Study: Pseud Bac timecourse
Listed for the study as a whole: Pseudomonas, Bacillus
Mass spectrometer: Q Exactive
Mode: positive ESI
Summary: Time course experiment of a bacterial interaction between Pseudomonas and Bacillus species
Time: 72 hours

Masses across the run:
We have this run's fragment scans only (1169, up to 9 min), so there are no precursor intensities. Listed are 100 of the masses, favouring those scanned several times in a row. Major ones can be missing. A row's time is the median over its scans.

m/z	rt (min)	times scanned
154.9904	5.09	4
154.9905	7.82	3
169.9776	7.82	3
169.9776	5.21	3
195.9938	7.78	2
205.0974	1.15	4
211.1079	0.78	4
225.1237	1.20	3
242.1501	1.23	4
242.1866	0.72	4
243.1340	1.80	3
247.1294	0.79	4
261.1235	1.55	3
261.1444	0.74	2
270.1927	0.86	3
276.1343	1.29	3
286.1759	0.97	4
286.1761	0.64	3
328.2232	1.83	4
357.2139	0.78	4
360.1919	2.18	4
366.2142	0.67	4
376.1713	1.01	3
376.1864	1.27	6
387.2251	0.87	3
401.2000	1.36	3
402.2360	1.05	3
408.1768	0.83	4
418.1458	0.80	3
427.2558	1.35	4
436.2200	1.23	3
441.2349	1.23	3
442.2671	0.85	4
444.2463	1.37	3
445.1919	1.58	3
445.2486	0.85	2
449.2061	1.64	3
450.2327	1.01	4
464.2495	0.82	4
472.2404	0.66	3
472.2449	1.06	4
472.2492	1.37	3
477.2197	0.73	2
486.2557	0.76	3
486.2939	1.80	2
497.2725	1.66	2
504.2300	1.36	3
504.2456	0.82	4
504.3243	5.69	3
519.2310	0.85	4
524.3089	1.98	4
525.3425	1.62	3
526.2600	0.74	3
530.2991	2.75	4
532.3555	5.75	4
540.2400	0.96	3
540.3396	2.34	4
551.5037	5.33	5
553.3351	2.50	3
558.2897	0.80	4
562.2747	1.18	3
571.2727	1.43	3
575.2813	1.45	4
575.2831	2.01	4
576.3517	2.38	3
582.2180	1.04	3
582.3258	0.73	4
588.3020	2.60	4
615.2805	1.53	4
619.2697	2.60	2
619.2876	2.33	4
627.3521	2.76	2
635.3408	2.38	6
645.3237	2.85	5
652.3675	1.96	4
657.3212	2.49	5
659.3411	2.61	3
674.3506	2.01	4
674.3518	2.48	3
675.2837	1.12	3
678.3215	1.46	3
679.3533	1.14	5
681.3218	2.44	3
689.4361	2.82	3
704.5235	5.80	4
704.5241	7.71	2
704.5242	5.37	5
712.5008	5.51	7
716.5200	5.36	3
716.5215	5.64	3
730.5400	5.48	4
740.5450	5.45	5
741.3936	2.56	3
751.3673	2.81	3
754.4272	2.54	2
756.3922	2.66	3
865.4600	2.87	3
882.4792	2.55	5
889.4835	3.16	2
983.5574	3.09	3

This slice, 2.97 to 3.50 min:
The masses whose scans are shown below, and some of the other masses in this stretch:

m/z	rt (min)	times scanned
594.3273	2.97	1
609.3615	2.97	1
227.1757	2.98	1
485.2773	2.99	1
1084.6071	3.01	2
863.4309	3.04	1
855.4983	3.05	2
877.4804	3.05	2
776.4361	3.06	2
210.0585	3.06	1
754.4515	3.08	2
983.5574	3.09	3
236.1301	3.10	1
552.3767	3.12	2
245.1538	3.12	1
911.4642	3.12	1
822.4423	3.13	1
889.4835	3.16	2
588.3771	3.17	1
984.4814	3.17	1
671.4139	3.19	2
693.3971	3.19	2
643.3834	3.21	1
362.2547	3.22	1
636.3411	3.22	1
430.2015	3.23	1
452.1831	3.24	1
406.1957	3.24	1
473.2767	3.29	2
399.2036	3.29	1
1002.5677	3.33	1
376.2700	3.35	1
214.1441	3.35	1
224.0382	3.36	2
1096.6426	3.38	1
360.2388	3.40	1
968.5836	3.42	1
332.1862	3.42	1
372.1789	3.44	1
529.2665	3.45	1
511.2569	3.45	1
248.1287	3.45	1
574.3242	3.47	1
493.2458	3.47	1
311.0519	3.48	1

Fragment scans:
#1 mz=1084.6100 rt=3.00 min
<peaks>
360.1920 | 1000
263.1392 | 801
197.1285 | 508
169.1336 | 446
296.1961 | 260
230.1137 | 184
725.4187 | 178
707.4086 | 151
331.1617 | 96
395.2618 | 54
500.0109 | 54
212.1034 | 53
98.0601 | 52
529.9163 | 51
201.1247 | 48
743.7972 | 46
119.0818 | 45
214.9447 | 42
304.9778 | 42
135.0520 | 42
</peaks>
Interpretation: [M+H]+ of C52H81N11O14; a weak lead is CC(C)C(NC(=O)C(NC(=O)C1CCCN1C(=O)C(NC(=O)C(CCC(N)=O)NC(=O)C(N)C(C)O)C(C)O)C(C)C)C(=O)NC(C(=O)N1CCCC1C(=O)N1CCCC1C(=O)NC(Cc1ccccc1)C(=O)O)C(C)C or something close to it. Confidence 0.51. Likely class: Carboxylic acids and derivatives.
Possible structures for C52H81N11O14 [M+H]+ (probability): 35% CC(C)C(NC(=O)C(NC(=O)C1CCCN1C(=O)C(NC(=O)C(CCC(N)=O)NC(=O)C(N)C(C)O)C(C)O)C(C)C)C(=O)NC(C(=O)N1CCCC1C(=O)N1CCCC1C(=O)NC(Cc1ccccc1)C(=O)O)C(C)C | 65% not listed
Peak assignments: 304.9778: C9H5O12+ | 296.1961: C15H26N3O3+ | 263.1392: C14H19N2O3+ | 230.1137: C9H16N3O4+ | 212.1034: C9H14N3O3+ | 197.1285: C10H17N2O2+ | 169.1336: C9H17N2O+ | 119.0818: C4H11N2O2+ | 98.0601: C5H8NO+

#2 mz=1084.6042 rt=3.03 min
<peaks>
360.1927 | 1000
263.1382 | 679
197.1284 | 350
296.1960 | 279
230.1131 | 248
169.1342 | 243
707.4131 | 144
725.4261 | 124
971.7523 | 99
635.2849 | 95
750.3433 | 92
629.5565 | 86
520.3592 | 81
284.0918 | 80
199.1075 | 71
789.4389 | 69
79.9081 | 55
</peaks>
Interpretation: [M+H]+ of C52H81N11O14; a weak lead is CC(C)C(NC(=O)C(NC(=O)C1CCCN1C(=O)C(NC(=O)C(CCC(N)=O)NC(=O)C(N)C(C)O)C(C)O)C(C)C)C(=O)NC(C(=O)N1CCCC1C(=O)N1CCCC1C(=O)NC(Cc1ccccc1)C(=O)O)C(C)C or something close to it. Confidence 0.50.
Possible structures for C52H81N11O14 [M+H]+ (probability): 35% CC(C)C(NC(=O)C(NC(=O)C1CCCN1C(=O)C(NC(=O)C(CCC(N)=O)NC(=O)C(N)C(C)O)C(C)O)C(C)C)C(=O)NC(C(=O)N1CCCC1C(=O)N1CCCC1C(=O)NC(Cc1ccccc1)C(=O)O)C(C)C | 65% not listed
Peak assignments: 263.1382: C14H19N2O3+ | 230.1131: C9H16N3O4+ | 199.1075: C9H15N2O3+ | 197.1284: C10H17N2O2+ | 169.1342: C9H17N2O+

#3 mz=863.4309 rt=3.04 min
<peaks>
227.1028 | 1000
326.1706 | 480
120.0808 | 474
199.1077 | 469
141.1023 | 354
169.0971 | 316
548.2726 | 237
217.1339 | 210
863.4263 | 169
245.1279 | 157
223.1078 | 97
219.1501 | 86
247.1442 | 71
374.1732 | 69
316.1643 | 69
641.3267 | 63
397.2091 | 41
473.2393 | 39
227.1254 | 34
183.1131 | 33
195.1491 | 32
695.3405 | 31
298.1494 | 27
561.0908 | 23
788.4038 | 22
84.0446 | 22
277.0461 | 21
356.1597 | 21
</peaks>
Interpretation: C43H59N8O11+; most likely C43H58N8O11 as [M+H]+. No structure assigned. Confidence 0.90.
Peak assignments: 863.4263: C43H59N8O11+ precursor | 548.2726: C26H38N5O8+ | 326.1706: C15H24N3O5+ | 247.1442: C14H19N2O2+ | 245.1279: C14H17N2O2+ | 227.1028: C10H15N2O4+ | 223.1078: C11H15N2O3+ | 219.1501: C13H19N2O+ | 217.1339: C13H17N2O+ | 199.1077: C9H15N2O3+ | 169.0971: C8H13N2O2+ | 141.1023: C7H13N2O+ | 120.0808: C8H10N+

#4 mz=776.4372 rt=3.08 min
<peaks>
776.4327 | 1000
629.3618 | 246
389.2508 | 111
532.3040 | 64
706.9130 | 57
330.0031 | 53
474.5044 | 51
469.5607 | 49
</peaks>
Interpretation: C39H59N7NaO8+; most likely C39H59N7O8 as [M+Na]+. No structure assigned. Confidence 0.74.
Possible structures for C39H59N7O8 [M+Na]+ (probability): 14% CC(C)C(N)C(=O)N1CCCC1C(=O)NC(C(=O)NC(C(=O)N1CCCC1C(=O)N1CCCC1C(=O)NC(Cc1ccccc1)C(=O)O)C(C)C)C(C)C (in silico) | 86% not listed

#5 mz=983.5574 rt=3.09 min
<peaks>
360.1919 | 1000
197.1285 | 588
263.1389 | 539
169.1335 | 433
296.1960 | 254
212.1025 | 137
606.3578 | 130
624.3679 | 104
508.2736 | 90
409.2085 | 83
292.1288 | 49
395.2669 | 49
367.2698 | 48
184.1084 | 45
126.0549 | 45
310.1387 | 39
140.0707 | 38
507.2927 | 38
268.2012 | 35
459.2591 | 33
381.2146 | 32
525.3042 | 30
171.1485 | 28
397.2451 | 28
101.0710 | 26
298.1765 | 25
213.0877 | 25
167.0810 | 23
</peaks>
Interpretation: C48H75N10O12+; most likely C48H74N10O12 as [M+H]+. No structure assigned. Confidence 0.81.
Peak assignments: 292.1288: C14H18N3O4+ | 263.1389: C14H19N2O3+ | 212.1025: C9H14N3O3+ | 197.1285: C10H17N2O2+ | 184.1084: C8H14N3O2+ | 169.1335: C9H17N2O+ | 126.0549: C6H8NO2+

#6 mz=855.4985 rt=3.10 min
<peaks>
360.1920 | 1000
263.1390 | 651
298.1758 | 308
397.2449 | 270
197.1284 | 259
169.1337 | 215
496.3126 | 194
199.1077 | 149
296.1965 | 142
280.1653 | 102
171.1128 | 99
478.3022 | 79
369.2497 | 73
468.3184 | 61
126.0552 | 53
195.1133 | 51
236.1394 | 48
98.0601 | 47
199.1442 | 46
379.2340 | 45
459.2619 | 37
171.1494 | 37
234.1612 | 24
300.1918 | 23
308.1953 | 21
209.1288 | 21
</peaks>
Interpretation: [M+H]+ of C43H66N8O10; a weak lead is CC(C)C(NC(=O)C(NC(=O)C1CCCN1C(=O)C(N)C(C)O)C(C)C)C(=O)NC(C(=O)N1CCCC1C(=O)N1CCCC1C(=O)NC(Cc1ccccc1)C(=O)O)C(C)C or something close to it. Confidence 0.64. Likely class: Polypeptides.
Peak assignments: 298.1758: C14H24N3O4+ | 296.1965: C15H26N3O3+ | 280.1653: C14H22N3O3+ | 263.1390: C14H19N2O3+ | 236.1394: C12H18N3O2+ | 199.1442: C10H19N2O2+ | 199.1077: C9H15N2O3+ | 197.1284: C10H17N2O2+ | 195.1133: C10H15N2O2+ | 171.1128: C8H15N2O2+ | 169.1337: C9H17N2O+ | 126.0552: C6H8NO2+ | 98.0601: C5H8NO+

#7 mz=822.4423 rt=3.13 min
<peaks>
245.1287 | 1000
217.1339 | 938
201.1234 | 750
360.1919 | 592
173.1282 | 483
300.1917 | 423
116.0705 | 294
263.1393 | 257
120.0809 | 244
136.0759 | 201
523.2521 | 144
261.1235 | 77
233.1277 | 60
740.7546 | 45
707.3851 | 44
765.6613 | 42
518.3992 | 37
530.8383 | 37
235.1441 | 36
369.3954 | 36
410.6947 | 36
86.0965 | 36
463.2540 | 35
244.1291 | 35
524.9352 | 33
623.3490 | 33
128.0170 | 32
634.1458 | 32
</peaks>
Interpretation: C42H60N7O10+; most likely C42H59N7O10 as [M+H]+. No structure assigned. Confidence 0.97.
Possible structures for C42H59N7O10 [M+H]+ (probability): 8% CC(C)CC(NC(=O)C(N)CO)C(=O)NC(C(=O)NC(Cc1ccc(O)cc1)C(=O)N1CCCC1C(=O)NC(Cc1ccccc1)C(=O)N1CCCC1C(=O)O)C(C)C (in silico) | 3% CCC(C)C(NC(=O)C(N)CO)C(=O)NC(C(=O)NC(Cc1ccc(O)cc1)C(=O)N1CCCC1C(=O)NC(Cc1ccccc1)C(=O)N1CCCC1C(=O)O)C(C)C (in silico) | 89% not listed
Peak assignments: 300.1917: C14H26N3O4+ | 263.1393: C14H19N2O3+ | 261.1235: C14H17N2O3+ | 245.1287: C14H17N2O2+ | 233.1277: C13H17N2O2+ | 217.1339: C13H17N2O+ | 201.1234: C9H17N2O3+ | 173.1282: C8H17N2O2+ | 136.0759: C8H10NO+ | 120.0809: C8H10N+ | 116.0705: C5H10NO2+

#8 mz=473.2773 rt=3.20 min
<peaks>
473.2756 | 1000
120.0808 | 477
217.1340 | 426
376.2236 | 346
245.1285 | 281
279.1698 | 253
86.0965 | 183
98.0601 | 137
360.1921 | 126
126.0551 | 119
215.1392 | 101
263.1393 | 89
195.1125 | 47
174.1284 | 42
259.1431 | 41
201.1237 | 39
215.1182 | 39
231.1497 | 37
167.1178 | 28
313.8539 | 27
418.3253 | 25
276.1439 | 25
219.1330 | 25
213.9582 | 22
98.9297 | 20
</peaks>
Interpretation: C25H37N4O5+; most likely C25H36N4O5 as [M+H]+. No structure assigned. Confidence 0.99.
Possible structures for C25H36N4O5 [M+H]+ (probability): 9% CC(C)CC(NC(=O)C(Cc1ccccc1)NC(=O)C1CCCN1C(=O)C1CCCN1)C(=O)O (in silico) | 6% CCC(C)C(NC(=O)C(Cc1ccccc1)NC(=O)C1CCCN1C(=O)C1CCCN1)C(=O)O (in silico) | 85% not listed
Peak assignments: 473.2756: C25H37N4O5+ precursor | 376.2236: C20H30N3O4+ | 360.1921: C19H26N3O4+ | 279.1698: C15H23N2O3+ | 263.1393: C14H19N2O3+ | 259.1431: C15H19N2O2+ | 245.1285: C14H17N2O2+ | 231.1497: C14H19N2O+ | 219.1330: C9H19N2O4+ | 217.1340: C13H17N2O+ | 215.1392: C10H19N2O3+ | 215.1182: C13H15N2O+ | 201.1237: C9H17N2O3+ | 195.1125: C10H15N2O2+ | 174.1284: C12H16N+ | 167.1178: C9H15N2O+ | 126.0551: C6H8NO2+ | 120.0808: C8H10N+ | 98.0601: C5H8NO+ | 86.0965: C5H12N+

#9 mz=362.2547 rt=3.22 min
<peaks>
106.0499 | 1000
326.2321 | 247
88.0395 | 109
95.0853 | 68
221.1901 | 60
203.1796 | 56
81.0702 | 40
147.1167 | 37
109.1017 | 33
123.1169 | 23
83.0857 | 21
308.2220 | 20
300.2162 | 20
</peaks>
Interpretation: Level 3: related to the [M+H]+ ion of 3-hydroxylauroyl serine, CCCCCCCCCC(O)CC(=O)NC(CO)C(=O)O, with +C3H6O (+58.0419 Da). Formula C18H35NO6, [M+H]+. The formula is firmer than the structure.
Peak assignments: 326.2321: C18H32NO4+ | 221.1901: C15H25O+ | 109.1017: C8H13+ | 106.0499: C3H8NO3+ | 95.0853: C7H11+ | 88.0395: C3H6NO2+ | 83.0857: C6H11+ | 81.0702: C6H9+

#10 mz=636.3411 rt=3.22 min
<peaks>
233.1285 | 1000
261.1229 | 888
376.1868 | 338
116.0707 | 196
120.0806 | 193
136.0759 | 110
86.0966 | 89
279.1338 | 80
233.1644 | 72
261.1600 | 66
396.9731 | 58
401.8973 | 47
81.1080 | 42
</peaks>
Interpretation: C34H46N5O7+; most likely C34H45N5O7 as [M+H]+. No structure assigned. Confidence 0.96.
Possible structures for C34H45N5O7 [M+H]+ (probability): 7% CCC(C)C(NC(=O)C(N)Cc1ccccc1)C(=O)N1CCCC1C(=O)NC(Cc1ccc(O)cc1)C(=O)N1CCCC1C(=O)O (in silico) | 3% CC(C)CC(NC(=O)C(N)Cc1ccccc1)C(=O)N1CCCC1C(=O)NC(Cc1ccc(O)cc1)C(=O)N1CCCC1C(=O)O (in silico) | 90% not listed
Peak assignments: 376.1868: C19H26N3O5+ | 279.1338: C14H19N2O4+ | 261.1600: C15H21N2O2+ | 261.1229: C14H17N2O3+ | 233.1644: C14H21N2O+ | 233.1285: C13H17N2O2+ | 136.0759: C8H10NO+ | 120.0806: C8H10N+ | 116.0707: C5H10NO2+ | 86.0966: C5H12N+

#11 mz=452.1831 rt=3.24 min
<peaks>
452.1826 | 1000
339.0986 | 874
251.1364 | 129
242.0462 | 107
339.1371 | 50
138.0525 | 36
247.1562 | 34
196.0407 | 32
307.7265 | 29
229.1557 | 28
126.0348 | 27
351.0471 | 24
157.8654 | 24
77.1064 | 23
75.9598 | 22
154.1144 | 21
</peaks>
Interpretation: C19H31N3NaO6S+; most likely C19H31N3O6S as [M+Na]+. No structure assigned. Confidence 0.94.
Peak assignments: 452.1826: C19H31N3NaO6S+ precursor | 339.1371: C16H23N2O4S+ | 339.0986: C13H20N2NaO5S+ | 251.1364: C11H20N2NaO3+ | 138.0525: C5H9NNaO2+

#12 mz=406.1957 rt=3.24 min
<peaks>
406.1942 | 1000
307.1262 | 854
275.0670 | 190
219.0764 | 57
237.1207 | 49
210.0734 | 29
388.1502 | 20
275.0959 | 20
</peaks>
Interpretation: C18H29N3NaO6+; most likely C18H29N3O6 as [M+Na]+. No structure assigned. Confidence 0.95.
Peak assignments: 406.1942: C18H29N3NaO6+ precursor | 307.1262: C13H20N2NaO5+ | 237.1207: C10H18N2NaO3+ | 219.0764: C11H11N2O3+

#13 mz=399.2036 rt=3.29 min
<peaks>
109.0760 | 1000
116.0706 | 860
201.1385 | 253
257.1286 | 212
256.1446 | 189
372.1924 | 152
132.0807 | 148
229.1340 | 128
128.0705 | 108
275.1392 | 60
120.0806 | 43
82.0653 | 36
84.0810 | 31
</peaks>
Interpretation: C21H27N4O4+; most likely C21H26N4O4 as [M+H]+. No structure assigned. Confidence 0.99.
Possible structures for C21H26N4O4 [M+H]+ (probability): 17% N#CCN1CCCC1C(=O)NC(Cc1ccccc1)C(=O)N1CCCC1C(=O)O (in silico) | 83% not listed
Peak assignments: 372.1924: C20H26N3O4+ | 275.1392: C15H19N2O3+ | 257.1286: C15H17N2O2+ | 256.1446: C15H18N3O+ | 229.1340: C14H17N2O+ | 201.1385: C13H17N2+ | 132.0807: C9H10N+ | 128.0705: C6H10NO2+ | 120.0806: C8H10N+ | 116.0706: C5H10NO2+ | 109.0760: C6H9N2+

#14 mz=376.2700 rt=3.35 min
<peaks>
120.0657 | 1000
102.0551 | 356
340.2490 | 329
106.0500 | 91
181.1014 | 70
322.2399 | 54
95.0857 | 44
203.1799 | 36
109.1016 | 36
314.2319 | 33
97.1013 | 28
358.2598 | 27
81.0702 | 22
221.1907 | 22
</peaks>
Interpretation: C19H38NO6+; most likely C19H37NO6 as [M+H]+. No structure assigned. Confidence 0.96.
Peak assignments: 340.2490: C19H34NO4+ | 181.1014: C14H13+ | 120.0657: C4H10NO3+ | 106.0500: C3H8NO3+ | 102.0551: C4H8NO2+ | 95.0857: C7H11+

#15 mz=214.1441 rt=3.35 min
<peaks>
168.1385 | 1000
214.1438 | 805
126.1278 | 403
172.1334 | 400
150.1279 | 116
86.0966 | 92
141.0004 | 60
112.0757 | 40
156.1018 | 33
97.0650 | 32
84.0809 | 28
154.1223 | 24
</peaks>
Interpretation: C11H20NO3+; most likely C11H19NO3 as [M+H]+. No structure assigned. Confidence 0.98. Likely class: Carboxylic acids and derivatives.
Possible structures for C11H19NO3 [M+H]+ (probability): 30% 4-methyl-2-[[(Z)-4-oxopent-2-en-2-yl]amino]pentanoic acid, CC(=O)C=C(C)NC(CC(C)C)C(=O)O | 3% CCC(C)C(NC(C)=CC(C)=O)C(=O)O (in silico) | 67% not listed
Peak assignments: 214.1438: C11H20NO3+ precursor | 172.1334: C9H18NO2+ | 168.1385: C10H18NO+ | 150.1279: C10H16N+ | 126.1278: C8H16N+ | 112.0757: C6H10NO+ | 86.0966: C5H12N+

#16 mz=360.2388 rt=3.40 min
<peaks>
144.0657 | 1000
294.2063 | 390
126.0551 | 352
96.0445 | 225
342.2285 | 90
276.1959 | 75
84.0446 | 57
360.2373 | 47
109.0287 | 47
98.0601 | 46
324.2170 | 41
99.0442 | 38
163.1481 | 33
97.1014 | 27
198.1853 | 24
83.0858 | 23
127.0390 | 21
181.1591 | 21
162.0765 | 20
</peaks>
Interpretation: The ion is C18H34NO6+. Confidence 1.00.
Peak assignments: 360.2373: C18H34NO6+ precursor | 342.2285: C18H32NO5+ | 324.2170: C18H30NO4+ | 294.2063: C17H28NO3+ | 276.1959: C17H26NO2+ | 144.0657: C6H10NO3+ | 126.0551: C6H8NO2+ | 109.0287: C6H5O2+ | 98.0601: C5H8NO+ | 96.0445: C5H6NO+ | 84.0446: C4H6NO+

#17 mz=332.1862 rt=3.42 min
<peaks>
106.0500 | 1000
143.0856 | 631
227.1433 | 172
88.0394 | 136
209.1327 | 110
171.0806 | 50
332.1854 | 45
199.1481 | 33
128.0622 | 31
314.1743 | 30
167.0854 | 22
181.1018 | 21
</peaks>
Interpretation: The ion is C19H26NO4+. Confidence 0.99. Likely class: Carboxylic acids and derivatives.
Peak assignments: 332.1854: C19H26NO4+ precursor | 227.1433: C16H19O+ | 209.1327: C16H17+ | 171.0806: C12H11O+ | 143.0856: C11H11+ | 106.0500: C3H8NO3+ | 88.0394: C3H6NO2+

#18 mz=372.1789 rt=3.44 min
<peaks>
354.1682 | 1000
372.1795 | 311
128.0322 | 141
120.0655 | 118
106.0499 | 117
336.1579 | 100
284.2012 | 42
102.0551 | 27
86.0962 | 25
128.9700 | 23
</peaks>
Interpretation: C19H27NNaO5+; most likely C19H27NO5 as [M+Na]+. No structure assigned. Confidence 0.76.
Peak assignments: 372.1795: C19H27NNaO5+ precursor | 354.1682: C19H25NNaO4+ | 128.0322: C3H7NNaO3+ | 120.0655: C4H10NO3+ | 106.0499: C3H8NO3+

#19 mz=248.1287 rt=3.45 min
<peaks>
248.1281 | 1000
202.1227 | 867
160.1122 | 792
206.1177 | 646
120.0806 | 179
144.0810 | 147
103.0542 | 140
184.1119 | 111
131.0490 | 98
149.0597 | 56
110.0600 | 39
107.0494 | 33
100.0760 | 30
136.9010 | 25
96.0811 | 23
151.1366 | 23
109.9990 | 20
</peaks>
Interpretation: C14H18NO3+; most likely C14H17NO3 as [M+H]+. No structure assigned. Confidence 0.99. Likely class: Carboxylic acids and derivatives.
Possible structures for C14H17NO3 [M+H]+ (probability): 44% 2-(4-oxopent-2-en-2-ylamino)-3-phenylpropanoic acid, CC(=O)C=C(C)NC(Cc1ccccc1)C(=O)O | 56% not listed
Peak assignments: 248.1281: C14H18NO3+ precursor | 206.1177: C12H16NO2+ | 202.1227: C13H16NO+ | 184.1119: C13H14N+ | 160.1122: C11H14N+ | 149.0597: C9H9O2+ | 144.0810: C10H10N+ | 131.0490: C9H7O+ | 120.0806: C8H10N+ | 110.0600: C6H8NO+ | 103.0542: C8H7+

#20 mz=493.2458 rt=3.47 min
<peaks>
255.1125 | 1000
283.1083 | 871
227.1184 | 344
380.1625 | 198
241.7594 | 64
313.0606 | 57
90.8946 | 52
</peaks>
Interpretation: The ion is C27H33N4O5+. Another ion of the same compound would help confirm this. Confidence 0.94.
Peak assignments: 283.1083: C16H15N2O3+ | 255.1125: C15H15N2O2+ | 227.1184: C14H15N2O+

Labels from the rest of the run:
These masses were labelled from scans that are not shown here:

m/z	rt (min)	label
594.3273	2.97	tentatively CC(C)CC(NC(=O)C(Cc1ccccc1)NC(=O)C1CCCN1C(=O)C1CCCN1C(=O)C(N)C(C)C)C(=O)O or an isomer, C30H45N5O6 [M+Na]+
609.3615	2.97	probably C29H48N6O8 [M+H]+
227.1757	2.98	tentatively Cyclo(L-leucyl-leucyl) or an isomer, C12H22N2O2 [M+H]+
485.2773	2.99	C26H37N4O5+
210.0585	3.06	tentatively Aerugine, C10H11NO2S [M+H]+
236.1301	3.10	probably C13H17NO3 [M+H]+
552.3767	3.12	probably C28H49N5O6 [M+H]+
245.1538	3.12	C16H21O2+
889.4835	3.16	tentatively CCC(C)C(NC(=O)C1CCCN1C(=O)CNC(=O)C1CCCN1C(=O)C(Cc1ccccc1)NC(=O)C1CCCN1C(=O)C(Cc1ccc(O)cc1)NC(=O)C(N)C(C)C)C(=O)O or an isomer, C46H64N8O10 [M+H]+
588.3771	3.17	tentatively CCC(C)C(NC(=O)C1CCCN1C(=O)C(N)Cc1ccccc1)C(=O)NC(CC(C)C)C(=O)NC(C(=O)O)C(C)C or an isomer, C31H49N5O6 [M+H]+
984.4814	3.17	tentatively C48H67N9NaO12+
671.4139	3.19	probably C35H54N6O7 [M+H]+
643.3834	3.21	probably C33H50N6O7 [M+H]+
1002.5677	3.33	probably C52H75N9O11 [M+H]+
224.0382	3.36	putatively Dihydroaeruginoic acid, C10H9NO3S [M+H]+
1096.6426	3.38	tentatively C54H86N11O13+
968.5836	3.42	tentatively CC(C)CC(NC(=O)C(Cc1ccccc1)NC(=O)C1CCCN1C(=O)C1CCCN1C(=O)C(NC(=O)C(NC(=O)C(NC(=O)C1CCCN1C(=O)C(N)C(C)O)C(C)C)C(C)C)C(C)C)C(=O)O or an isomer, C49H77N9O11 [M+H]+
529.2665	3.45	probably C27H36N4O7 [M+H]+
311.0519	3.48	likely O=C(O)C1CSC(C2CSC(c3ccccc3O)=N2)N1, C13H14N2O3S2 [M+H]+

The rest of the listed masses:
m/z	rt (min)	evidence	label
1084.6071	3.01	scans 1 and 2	tentatively CC(C)C(NC(=O)C(NC(=O)C1CCCN1C(=O)C(NC(=O)C(CCC(N)=O)NC(=O)C(N)C(C)O)C(C)O)C(C)C)C(=O)NC(C(=O)N1CCCC1C(=O)N1CCCC1C(=O)NC(Cc1ccccc1)C(=O)O)C(C)C or an isomer, C52H81N11O14 [M+H]+
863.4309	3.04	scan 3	probably C43H58N8O11 [M+H]+
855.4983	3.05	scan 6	tentatively CC(C)C(NC(=O)C(NC(=O)C1CCCN1C(=O)C(N)C(C)O)C(C)C)C(=O)NC(C(=O)N1CCCC1C(=O)N1CCCC1C(=O)NC(Cc1ccccc1)C(=O)O)C(C)C or an isomer, C43H66N8O10 [M+H]+
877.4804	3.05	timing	probably [M+Na]+ of the molecule that gives 855.4983 (C43H66N8O10)
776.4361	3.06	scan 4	probably C39H59N7O8 [M+Na]+
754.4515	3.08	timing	probably [M+H]+ of the molecule that gives 776.4361 (C39H59N7O8)
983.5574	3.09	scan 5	probably C48H74N10O12 [M+H]+
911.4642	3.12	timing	probably [M+Na]+ of the molecule that gives 889.4835 (C46H64N8O10)
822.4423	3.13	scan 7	probably C42H59N7O10 [M+H]+
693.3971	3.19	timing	probably [M+Na]+ of the molecule that gives 671.4139 (C35H54N6O7)
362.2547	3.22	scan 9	probably C18H35NO6 [M+H]+
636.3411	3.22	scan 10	probably C34H45N5O7 [M+H]+
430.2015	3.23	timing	probably [M+H]+ of the molecule that gives 452.1831 (C19H31N3O6S)
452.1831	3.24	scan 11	probably C19H31N3O6S [M+Na]+
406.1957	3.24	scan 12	probably C18H29N3O6 [M+Na]+
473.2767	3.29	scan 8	probably C25H36N4O5 [M+H]+
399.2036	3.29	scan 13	probably C21H26N4O4 [M+H]+
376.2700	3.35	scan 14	probably C19H37NO6 [M+H]+
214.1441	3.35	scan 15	probably C11H19NO3 [M+H]+
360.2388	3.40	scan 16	C18H34NO6+
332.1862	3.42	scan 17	C19H26NO4+
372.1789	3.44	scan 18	probably C19H27NO5 [M+Na]+
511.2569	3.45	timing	probably [M+H-H2O]+ of the molecule that gives 529.2665 (C27H36N4O7)
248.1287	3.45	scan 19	probably C14H17NO3 [M+H]+
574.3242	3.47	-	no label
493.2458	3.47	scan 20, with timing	probably [M+H-2H2O]+ of the molecule that gives 529.2665 (C27H36N4O7)

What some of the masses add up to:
- At 3.05 min, 2 masses probably come from one molecule, tentatively CC(C)C(NC(=O)C(NC(=O)C1CCCN1C(=O)C(N)C(C)O)C(C)C)C(=O)NC(C(=O)N1CCCC1C(=O)N1CCCC1C(=O)NC(Cc1ccccc1)C(=O)O)C(C)C or an isomer (C43H66N8O10): 855.4983 [M+H]+ and 877.4804 [M+Na]+.
- At 3.06 min, 2 masses probably come from one molecule, C39H59N7O8: 776.4361 [M+Na]+ and 754.4515 [M+H]+.
- At 3.16 min, 2 masses probably come from one molecule, tentatively CCC(C)C(NC(=O)C1CCCN1C(=O)CNC(=O)C1CCCN1C(=O)C(Cc1ccccc1)NC(=O)C1CCCN1C(=O)C(Cc1ccc(O)cc1)NC(=O)C(N)C(C)C)C(=O)O or an isomer (C46H64N8O10): 889.4835 [M+H]+ and 911.4642 [M+Na]+.
- At 3.19 min, 2 masses probably come from one molecule, C35H54N6O7: 671.4139 [M+H]+ and 693.3971 [M+Na]+.
- At 3.24 min, 2 masses probably come from one molecule, C19H31N3O6S: 452.1831 [M+Na]+ and 430.2015 [M+H]+.
- At 3.45 min, 3 masses probably come from one molecule, C27H36N4O7: 529.2665 [M+H]+, 511.2569 [M+H-H2O]+ and 493.2458 [M+H-2H2O]+.